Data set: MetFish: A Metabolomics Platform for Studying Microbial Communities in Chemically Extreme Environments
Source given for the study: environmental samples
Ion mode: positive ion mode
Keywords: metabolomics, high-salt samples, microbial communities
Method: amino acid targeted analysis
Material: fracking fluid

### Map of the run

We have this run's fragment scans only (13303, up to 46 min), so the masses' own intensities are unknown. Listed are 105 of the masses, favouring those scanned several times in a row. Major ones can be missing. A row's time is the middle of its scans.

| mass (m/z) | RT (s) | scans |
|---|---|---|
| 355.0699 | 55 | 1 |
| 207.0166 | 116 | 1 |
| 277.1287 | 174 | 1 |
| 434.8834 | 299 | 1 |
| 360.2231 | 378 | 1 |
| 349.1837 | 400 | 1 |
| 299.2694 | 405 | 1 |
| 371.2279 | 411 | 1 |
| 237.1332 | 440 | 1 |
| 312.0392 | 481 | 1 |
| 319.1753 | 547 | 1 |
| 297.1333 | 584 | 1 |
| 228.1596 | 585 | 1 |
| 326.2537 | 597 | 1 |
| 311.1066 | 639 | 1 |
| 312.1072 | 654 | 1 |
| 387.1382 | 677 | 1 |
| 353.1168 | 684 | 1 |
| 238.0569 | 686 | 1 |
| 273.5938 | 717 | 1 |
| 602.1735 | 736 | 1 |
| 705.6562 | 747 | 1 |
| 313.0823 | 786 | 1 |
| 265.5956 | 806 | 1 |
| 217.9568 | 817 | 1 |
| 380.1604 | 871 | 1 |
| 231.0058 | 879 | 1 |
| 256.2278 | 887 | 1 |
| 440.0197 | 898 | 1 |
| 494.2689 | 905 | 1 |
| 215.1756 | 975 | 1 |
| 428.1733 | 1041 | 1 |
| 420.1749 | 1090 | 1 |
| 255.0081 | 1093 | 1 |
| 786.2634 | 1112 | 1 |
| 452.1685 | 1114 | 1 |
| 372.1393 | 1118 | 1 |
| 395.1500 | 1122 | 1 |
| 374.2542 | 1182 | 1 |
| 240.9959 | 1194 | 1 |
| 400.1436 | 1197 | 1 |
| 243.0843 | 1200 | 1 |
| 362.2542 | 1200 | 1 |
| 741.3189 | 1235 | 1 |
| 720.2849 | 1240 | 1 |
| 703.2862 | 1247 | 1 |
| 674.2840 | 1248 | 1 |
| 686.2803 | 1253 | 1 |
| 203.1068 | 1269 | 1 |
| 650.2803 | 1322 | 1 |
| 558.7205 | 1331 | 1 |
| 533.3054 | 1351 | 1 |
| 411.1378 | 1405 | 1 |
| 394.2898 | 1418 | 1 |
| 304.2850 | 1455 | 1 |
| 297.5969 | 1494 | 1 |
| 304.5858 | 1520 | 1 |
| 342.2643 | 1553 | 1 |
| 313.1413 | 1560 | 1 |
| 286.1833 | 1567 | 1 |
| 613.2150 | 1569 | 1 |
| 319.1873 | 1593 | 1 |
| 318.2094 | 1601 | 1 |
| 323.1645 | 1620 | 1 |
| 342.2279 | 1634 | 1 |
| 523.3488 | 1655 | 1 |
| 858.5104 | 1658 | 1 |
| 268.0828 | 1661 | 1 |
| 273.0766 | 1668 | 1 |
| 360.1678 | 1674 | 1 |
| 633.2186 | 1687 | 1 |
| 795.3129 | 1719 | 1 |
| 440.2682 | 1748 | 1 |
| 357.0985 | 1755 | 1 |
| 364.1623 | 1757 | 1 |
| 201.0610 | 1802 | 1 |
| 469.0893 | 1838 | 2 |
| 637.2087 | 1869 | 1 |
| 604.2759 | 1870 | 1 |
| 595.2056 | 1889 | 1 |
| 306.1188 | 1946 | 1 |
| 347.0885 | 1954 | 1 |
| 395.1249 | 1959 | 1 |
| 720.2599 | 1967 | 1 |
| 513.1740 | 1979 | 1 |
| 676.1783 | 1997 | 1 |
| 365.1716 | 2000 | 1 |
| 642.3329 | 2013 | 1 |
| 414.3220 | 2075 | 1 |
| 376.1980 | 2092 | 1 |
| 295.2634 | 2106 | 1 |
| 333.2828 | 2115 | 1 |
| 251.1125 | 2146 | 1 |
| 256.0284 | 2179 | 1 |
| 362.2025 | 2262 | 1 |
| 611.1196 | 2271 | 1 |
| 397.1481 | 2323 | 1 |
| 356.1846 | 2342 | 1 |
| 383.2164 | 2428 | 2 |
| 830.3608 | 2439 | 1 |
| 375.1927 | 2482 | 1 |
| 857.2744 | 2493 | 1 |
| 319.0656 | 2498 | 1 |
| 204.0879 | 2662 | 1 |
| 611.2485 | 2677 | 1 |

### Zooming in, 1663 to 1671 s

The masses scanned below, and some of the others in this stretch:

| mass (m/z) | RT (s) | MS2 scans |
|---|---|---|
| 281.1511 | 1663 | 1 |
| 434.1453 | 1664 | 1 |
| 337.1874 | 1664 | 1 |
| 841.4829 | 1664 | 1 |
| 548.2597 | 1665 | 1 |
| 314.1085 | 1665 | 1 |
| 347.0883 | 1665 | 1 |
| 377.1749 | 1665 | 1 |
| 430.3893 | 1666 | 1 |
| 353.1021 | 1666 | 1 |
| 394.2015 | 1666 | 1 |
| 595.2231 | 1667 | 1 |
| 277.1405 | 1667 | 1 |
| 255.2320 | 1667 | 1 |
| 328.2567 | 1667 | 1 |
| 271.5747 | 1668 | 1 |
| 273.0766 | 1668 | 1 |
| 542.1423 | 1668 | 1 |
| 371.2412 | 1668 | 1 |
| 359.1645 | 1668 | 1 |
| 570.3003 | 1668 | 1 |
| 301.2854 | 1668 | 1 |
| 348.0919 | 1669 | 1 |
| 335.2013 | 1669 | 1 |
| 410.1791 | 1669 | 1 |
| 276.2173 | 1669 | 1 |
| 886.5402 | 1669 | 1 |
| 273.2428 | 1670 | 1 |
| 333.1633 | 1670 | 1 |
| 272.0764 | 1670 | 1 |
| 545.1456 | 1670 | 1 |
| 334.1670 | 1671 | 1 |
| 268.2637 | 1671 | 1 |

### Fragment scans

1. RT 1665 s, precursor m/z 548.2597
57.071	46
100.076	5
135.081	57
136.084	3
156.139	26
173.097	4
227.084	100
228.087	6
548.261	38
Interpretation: Small ions: 100.076 C5H10NO+, 57.071 C4H9+.

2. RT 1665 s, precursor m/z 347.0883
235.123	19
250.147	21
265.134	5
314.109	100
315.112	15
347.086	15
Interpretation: Tentative formulas, best first: C17H19N2O2S2+, score 0.69. The first would be C17H18N2O2S2 as [M+H]+. Assuming C17H19N2O2S2+: fragments: 265.134 C17H17N2O+, 235.123 C16H15N2+.

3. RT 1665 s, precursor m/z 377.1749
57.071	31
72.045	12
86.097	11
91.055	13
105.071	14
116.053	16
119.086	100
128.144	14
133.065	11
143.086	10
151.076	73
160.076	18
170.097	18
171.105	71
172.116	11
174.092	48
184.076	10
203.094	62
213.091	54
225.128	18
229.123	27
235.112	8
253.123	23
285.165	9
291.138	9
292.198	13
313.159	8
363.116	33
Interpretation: Best ion formula, uncertain: C16H29N2O6S+. Another ion of the same compound would help confirm this.
Peak formulas, by exact mass:
- 313.159: C15H25N2O3S+ (CH2O2 + H2O lost)
- 291.138: C12H23N2O4S+ (C4H6O2 lost)
- 285.165: C14H25N2O2S+ (C2H4O4 lost)
- 253.123: C9H21N2O4S+
- 235.112: C9H19N2O3S+
- 229.123: C15H17O2+
- 225.128: C8H21N2O3S+
- 203.094: C12H13NO2+•
- 184.076: C12H10NO+
- 172.116: C9H18NS+
- 160.076: C10H10NO+
- 151.076: C9H11O2+
- 143.086: C11H11+
- 133.065: C9H9O+
- 128.144: C8H18N+
- 119.086: C9H11+
- 116.053: C5H10NS+
- 105.071: C8H9+
- 91.055: C7H7+
- 86.097: C5H12N+
- 72.045: C3H6NO+
- 57.071: C4H9+

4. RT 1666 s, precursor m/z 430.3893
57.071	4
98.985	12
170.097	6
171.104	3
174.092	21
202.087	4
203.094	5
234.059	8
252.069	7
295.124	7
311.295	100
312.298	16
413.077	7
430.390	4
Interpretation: Best ion formula, uncertain: C25H52NO4+.
Peak formulas, by exact mass:
- 430.390: C25H52NO4+ (precursor)
- 311.295: C20H39O2+
- 57.071: C4H9+

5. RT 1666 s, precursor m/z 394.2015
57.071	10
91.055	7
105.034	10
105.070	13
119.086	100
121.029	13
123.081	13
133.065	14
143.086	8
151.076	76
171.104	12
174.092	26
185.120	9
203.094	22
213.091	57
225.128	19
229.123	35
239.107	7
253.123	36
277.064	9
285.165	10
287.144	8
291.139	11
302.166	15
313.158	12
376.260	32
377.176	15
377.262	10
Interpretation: Best ion formula, uncertain: C24H28NO4+.
Chance of each structure for C24H29NO5 [M+H-H2O]+:
- COc1cc(C2NCC3(CCCC3)c3cc4c(cc32)OCCO4)cc(OC)c1OC (0.14)
- not listed (0.86)
Peak formulas, by exact mass:
- 377.176: C24H25O4+ (NH3 lost)
- 291.139: C20H19O2+
- 287.144: C21H19O+
- 285.165: C22H21+
- 253.123: C17H17O2+
- 239.107: C16H15O2+
- 229.123: C15H17O2+
- 225.128: C16H17O+
- 213.091: C14H13O2+
- 203.094: C12H13NO2+•
- 151.076: C9H11O2+
- 143.086: C11H11+
- 133.065: C9H9O+
- 123.081: C8H11O+
- 121.029: C7H5O2+
- 119.086: C9H11+
- 105.070: C8H9+
- 105.034: C7H5O+
- 91.055: C7H7+
- 57.071: C4H9+

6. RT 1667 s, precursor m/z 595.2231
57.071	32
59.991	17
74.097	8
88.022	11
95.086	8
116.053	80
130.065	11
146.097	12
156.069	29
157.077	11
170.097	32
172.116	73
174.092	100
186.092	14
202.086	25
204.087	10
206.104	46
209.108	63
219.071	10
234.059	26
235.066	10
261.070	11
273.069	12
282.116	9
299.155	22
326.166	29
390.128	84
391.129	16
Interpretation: Small ions: 157.077 C10H9N2+, 146.097 C10H12N+, 130.065 C9H8N+, 95.086 C7H11+, 74.097 C4H12N+, 57.071 C4H9+.

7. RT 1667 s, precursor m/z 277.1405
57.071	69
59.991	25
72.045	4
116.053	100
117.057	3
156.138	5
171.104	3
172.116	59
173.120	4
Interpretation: Ion C12H25N2OS2+, likely [M+H]+ of C12H24N2OS2; structure open.
Chance of each structure for C12H24N2OS2 [M+H]+:
- CCCCN(CCCC)C(=S)SC(=O)N(C)C (in silico) (0.10)
- not listed (0.90)
Peak formulas, by exact mass:
- 172.116: C9H18NS+
- 156.138: C9H18NO+
- 116.053: C5H10NS+
- 59.991: CH2NS+
- 57.071: C4H9+

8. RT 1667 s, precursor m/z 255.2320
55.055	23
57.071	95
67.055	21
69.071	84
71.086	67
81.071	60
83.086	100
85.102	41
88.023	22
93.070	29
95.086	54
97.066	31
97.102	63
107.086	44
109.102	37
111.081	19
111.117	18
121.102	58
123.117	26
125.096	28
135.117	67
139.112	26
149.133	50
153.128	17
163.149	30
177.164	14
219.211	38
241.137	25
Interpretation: The ion is C16H31O2+. Likely class: Fatty Acyls.
Peak formulas, by exact mass:
- 219.211: C16H27+ (2 H2O lost)
- 153.128: C10H17O+
- 139.112: C9H15O+
- 135.117: C10H15+
- 125.096: C8H13O+
- 123.117: C9H15+
- 121.102: C9H13+
- 111.117: C8H15+
- 111.081: C7H11O+
- 109.102: C8H13+
- 107.086: C8H11+
- 97.102: C7H13+
- 97.066: C6H9O+
- 95.086: C7H11+
- 93.070: C7H9+
- 85.102: C6H13+
- 83.086: C6H11+
- 81.071: C6H9+
- 71.086: C5H11+
- 69.071: C5H9+
- 67.055: C5H7+
- 57.071: C4H9+
- 55.055: C4H7+

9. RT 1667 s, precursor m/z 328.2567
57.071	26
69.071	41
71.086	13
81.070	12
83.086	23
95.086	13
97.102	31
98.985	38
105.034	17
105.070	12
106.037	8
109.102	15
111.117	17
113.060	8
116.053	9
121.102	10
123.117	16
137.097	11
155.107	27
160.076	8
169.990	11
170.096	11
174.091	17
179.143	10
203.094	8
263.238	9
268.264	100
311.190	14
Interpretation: Small ions: 123.117 C9H15+, 121.102 C9H13+, 113.060 C6H9O2+, 111.117 C8H15+, 109.102 C8H13+, 105.070 C8H9+, 97.102 C7H13+, 95.086 C7H11+, 83.086 C6H11+, 81.070 C6H9+, 71.086 C5H11+, 69.071 C5H9+, 57.071 C4H9+.

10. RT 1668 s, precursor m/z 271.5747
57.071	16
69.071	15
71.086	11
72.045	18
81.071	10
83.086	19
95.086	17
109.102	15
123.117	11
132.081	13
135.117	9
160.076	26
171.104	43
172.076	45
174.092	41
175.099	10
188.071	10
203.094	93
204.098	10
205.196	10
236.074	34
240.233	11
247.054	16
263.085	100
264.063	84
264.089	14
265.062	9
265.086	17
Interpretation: Small ions: 71.086 C5H11+, 69.071 C5H9+, 57.071 C4H9+.

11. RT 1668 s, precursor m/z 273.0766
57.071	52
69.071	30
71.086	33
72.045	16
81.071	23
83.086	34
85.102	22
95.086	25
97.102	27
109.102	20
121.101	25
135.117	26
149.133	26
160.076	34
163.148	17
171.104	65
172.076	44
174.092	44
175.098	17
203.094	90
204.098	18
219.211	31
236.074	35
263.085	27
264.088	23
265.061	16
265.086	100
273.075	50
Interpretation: Small ions: 72.045 C3H6NO+, 71.086 C5H11+, 69.071 C5H9+, 57.071 C4H9+.

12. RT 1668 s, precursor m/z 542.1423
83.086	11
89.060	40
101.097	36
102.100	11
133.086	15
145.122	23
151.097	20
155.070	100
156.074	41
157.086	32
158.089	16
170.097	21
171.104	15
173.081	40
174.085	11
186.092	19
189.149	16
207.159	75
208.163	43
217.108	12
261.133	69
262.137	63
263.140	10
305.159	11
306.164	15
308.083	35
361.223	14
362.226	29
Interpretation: Ion C26H28N3O6S2+, likely [M+H]+ of C26H27N3O6S2; structure open. This scan alone may not settle the call.
Peak formulas, by exact mass:
- 362.226: C23H28N3O+
- 308.083: C14H16N2O4S+•
- 217.108: C10H17O5+
- 186.092: C12H12NO+
- 173.081: C8H13O4+
- 157.086: C8H13O3+
- 155.070: C8H11O3+
- 151.097: C6H15O4+
- 145.122: C8H17O2+
- 101.097: C6H13O+
- 83.086: C6H11+

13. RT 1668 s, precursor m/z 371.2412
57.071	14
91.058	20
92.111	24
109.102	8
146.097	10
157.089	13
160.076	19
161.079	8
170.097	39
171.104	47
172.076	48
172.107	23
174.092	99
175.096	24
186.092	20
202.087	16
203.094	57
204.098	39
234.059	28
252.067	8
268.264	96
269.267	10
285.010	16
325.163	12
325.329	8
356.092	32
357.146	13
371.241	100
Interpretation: Small ions: 146.097 C10H12N+, 109.102 C8H13+, 57.071 C4H9+.

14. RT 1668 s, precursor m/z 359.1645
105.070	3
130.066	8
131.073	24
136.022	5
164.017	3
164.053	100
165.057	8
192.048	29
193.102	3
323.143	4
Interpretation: Best ion formula, uncertain: C16H27N2O5S+.
Peak formulas, by exact mass:
- 323.143: C16H23N2O3S+ (2 H2O lost)
- 192.048: C10H10NOS+
- 164.053: C9H10NS+
- 136.022: C7H6NS+
- 131.073: C9H9N+•
- 130.066: C9H8N+

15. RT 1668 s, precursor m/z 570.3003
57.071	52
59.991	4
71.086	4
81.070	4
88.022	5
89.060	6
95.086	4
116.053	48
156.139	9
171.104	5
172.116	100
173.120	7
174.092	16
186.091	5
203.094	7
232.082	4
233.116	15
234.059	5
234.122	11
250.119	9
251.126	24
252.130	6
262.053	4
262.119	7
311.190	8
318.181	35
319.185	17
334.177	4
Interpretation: Small ions: 89.060 C4H9O2+, 57.071 C4H9+.

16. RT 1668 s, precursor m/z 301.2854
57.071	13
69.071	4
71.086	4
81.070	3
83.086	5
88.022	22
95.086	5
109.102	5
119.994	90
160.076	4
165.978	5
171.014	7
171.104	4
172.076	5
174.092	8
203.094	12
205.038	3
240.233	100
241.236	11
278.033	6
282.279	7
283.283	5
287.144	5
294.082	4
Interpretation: Ion C17H37N2O2+, likely [M+H]+ of C17H36N2O2; structure open.

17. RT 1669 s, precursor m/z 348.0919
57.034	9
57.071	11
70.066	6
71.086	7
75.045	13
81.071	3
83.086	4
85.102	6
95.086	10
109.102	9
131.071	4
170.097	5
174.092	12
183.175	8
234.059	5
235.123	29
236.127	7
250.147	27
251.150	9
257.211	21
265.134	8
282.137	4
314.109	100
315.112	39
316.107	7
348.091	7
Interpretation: Small ions: 109.102 C8H13+, 95.086 C7H11+, 85.102 C6H13+, 75.045 C3H7O2+, 71.086 C5H11+, 70.066 C4H8N+, 57.071 C4H9+, 57.034 C3H5O+.

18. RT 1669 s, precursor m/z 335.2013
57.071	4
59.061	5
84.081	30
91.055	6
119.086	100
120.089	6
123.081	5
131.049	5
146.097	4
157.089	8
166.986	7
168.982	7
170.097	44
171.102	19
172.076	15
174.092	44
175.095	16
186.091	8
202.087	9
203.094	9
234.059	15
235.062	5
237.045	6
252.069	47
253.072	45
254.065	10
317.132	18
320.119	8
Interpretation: Small ions: 119.086 C9H11+, 91.055 C7H7+, 84.081 C5H10N+, 59.061 C2H7N2+. Possible markers: 84.081 (lysine or pipecolate immonium).

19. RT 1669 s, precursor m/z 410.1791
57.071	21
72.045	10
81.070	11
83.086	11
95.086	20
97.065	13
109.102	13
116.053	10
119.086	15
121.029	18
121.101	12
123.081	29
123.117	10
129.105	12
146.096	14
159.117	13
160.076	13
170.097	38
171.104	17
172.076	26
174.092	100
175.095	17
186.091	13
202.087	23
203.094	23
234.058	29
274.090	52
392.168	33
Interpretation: Small ions: 123.117 C9H15+, 123.081 C8H11O+, 121.101 C9H13+, 119.086 C9H11+, 109.102 C8H13+, 97.065 C6H9O+, 95.086 C7H11+, 83.086 C6H11+, 81.070 C6H9+, 72.045 C3H6NO+, 57.071 C4H9+.

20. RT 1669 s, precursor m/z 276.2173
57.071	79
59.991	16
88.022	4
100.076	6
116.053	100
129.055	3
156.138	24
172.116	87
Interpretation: Best ion formula, uncertain: C14H30NO4+. Some main peaks are unassigned, so the spectrum may be mixed.

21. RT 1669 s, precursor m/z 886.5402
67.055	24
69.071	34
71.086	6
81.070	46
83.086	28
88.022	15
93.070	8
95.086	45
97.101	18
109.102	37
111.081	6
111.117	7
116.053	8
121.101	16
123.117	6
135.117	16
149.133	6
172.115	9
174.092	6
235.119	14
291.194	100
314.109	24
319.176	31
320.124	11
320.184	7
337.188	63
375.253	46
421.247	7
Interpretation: Small ions: 149.133 C11H17+, 135.117 C10H15+, 123.117 C9H15+, 121.101 C9H13+, 111.117 C8H15+, 111.081 C7H11O+, 109.102 C8H13+, 97.101 C7H13+, 95.086 C7H11+, 93.070 C7H9+, 83.086 C6H11+, 81.070 C6H9+, 71.086 C5H11+, 69.071 C5H9+, 67.055 C5H7+.

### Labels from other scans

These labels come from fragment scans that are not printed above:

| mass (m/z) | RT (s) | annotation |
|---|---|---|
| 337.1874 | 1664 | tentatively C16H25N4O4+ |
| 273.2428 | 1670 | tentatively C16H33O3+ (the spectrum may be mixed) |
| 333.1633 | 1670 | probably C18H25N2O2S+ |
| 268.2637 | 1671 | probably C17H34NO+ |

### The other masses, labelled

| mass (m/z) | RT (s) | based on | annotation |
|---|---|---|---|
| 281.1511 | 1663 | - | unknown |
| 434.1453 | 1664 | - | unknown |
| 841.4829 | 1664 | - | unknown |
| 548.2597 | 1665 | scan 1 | unknown |
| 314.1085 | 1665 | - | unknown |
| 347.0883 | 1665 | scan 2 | unknown |
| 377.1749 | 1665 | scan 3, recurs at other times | tentatively C16H29N2O6S+ (perhaps background, or a peak's tail) |
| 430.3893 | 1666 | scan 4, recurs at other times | tentatively C25H52NO4+ (perhaps background, or a peak's tail) |
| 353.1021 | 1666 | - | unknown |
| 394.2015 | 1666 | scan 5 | tentatively C24H28NO4+ |
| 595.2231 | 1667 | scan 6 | unknown |
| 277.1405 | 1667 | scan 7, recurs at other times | probably C12H24N2OS2 [M+H]+ (perhaps background, or a peak's tail) |
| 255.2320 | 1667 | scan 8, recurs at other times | C16H31O2+ (perhaps background, or a peak's tail) |
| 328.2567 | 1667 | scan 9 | unknown |
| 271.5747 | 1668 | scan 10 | unknown |
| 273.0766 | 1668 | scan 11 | unknown |
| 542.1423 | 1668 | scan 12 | probably C26H27N3O6S2 [M+H]+ |
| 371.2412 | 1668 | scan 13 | unknown |
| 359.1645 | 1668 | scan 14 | tentatively C16H27N2O5S+ |
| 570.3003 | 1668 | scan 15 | unknown |
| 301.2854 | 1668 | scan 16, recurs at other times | probably C17H36N2O2 [M+H]+ (perhaps background, or a peak's tail) |
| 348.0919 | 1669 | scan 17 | unknown |
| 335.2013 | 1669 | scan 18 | unknown |
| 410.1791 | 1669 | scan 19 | unknown |
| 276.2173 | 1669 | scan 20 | tentatively C14H30NO4+ (the spectrum may be mixed) |
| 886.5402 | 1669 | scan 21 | unknown |
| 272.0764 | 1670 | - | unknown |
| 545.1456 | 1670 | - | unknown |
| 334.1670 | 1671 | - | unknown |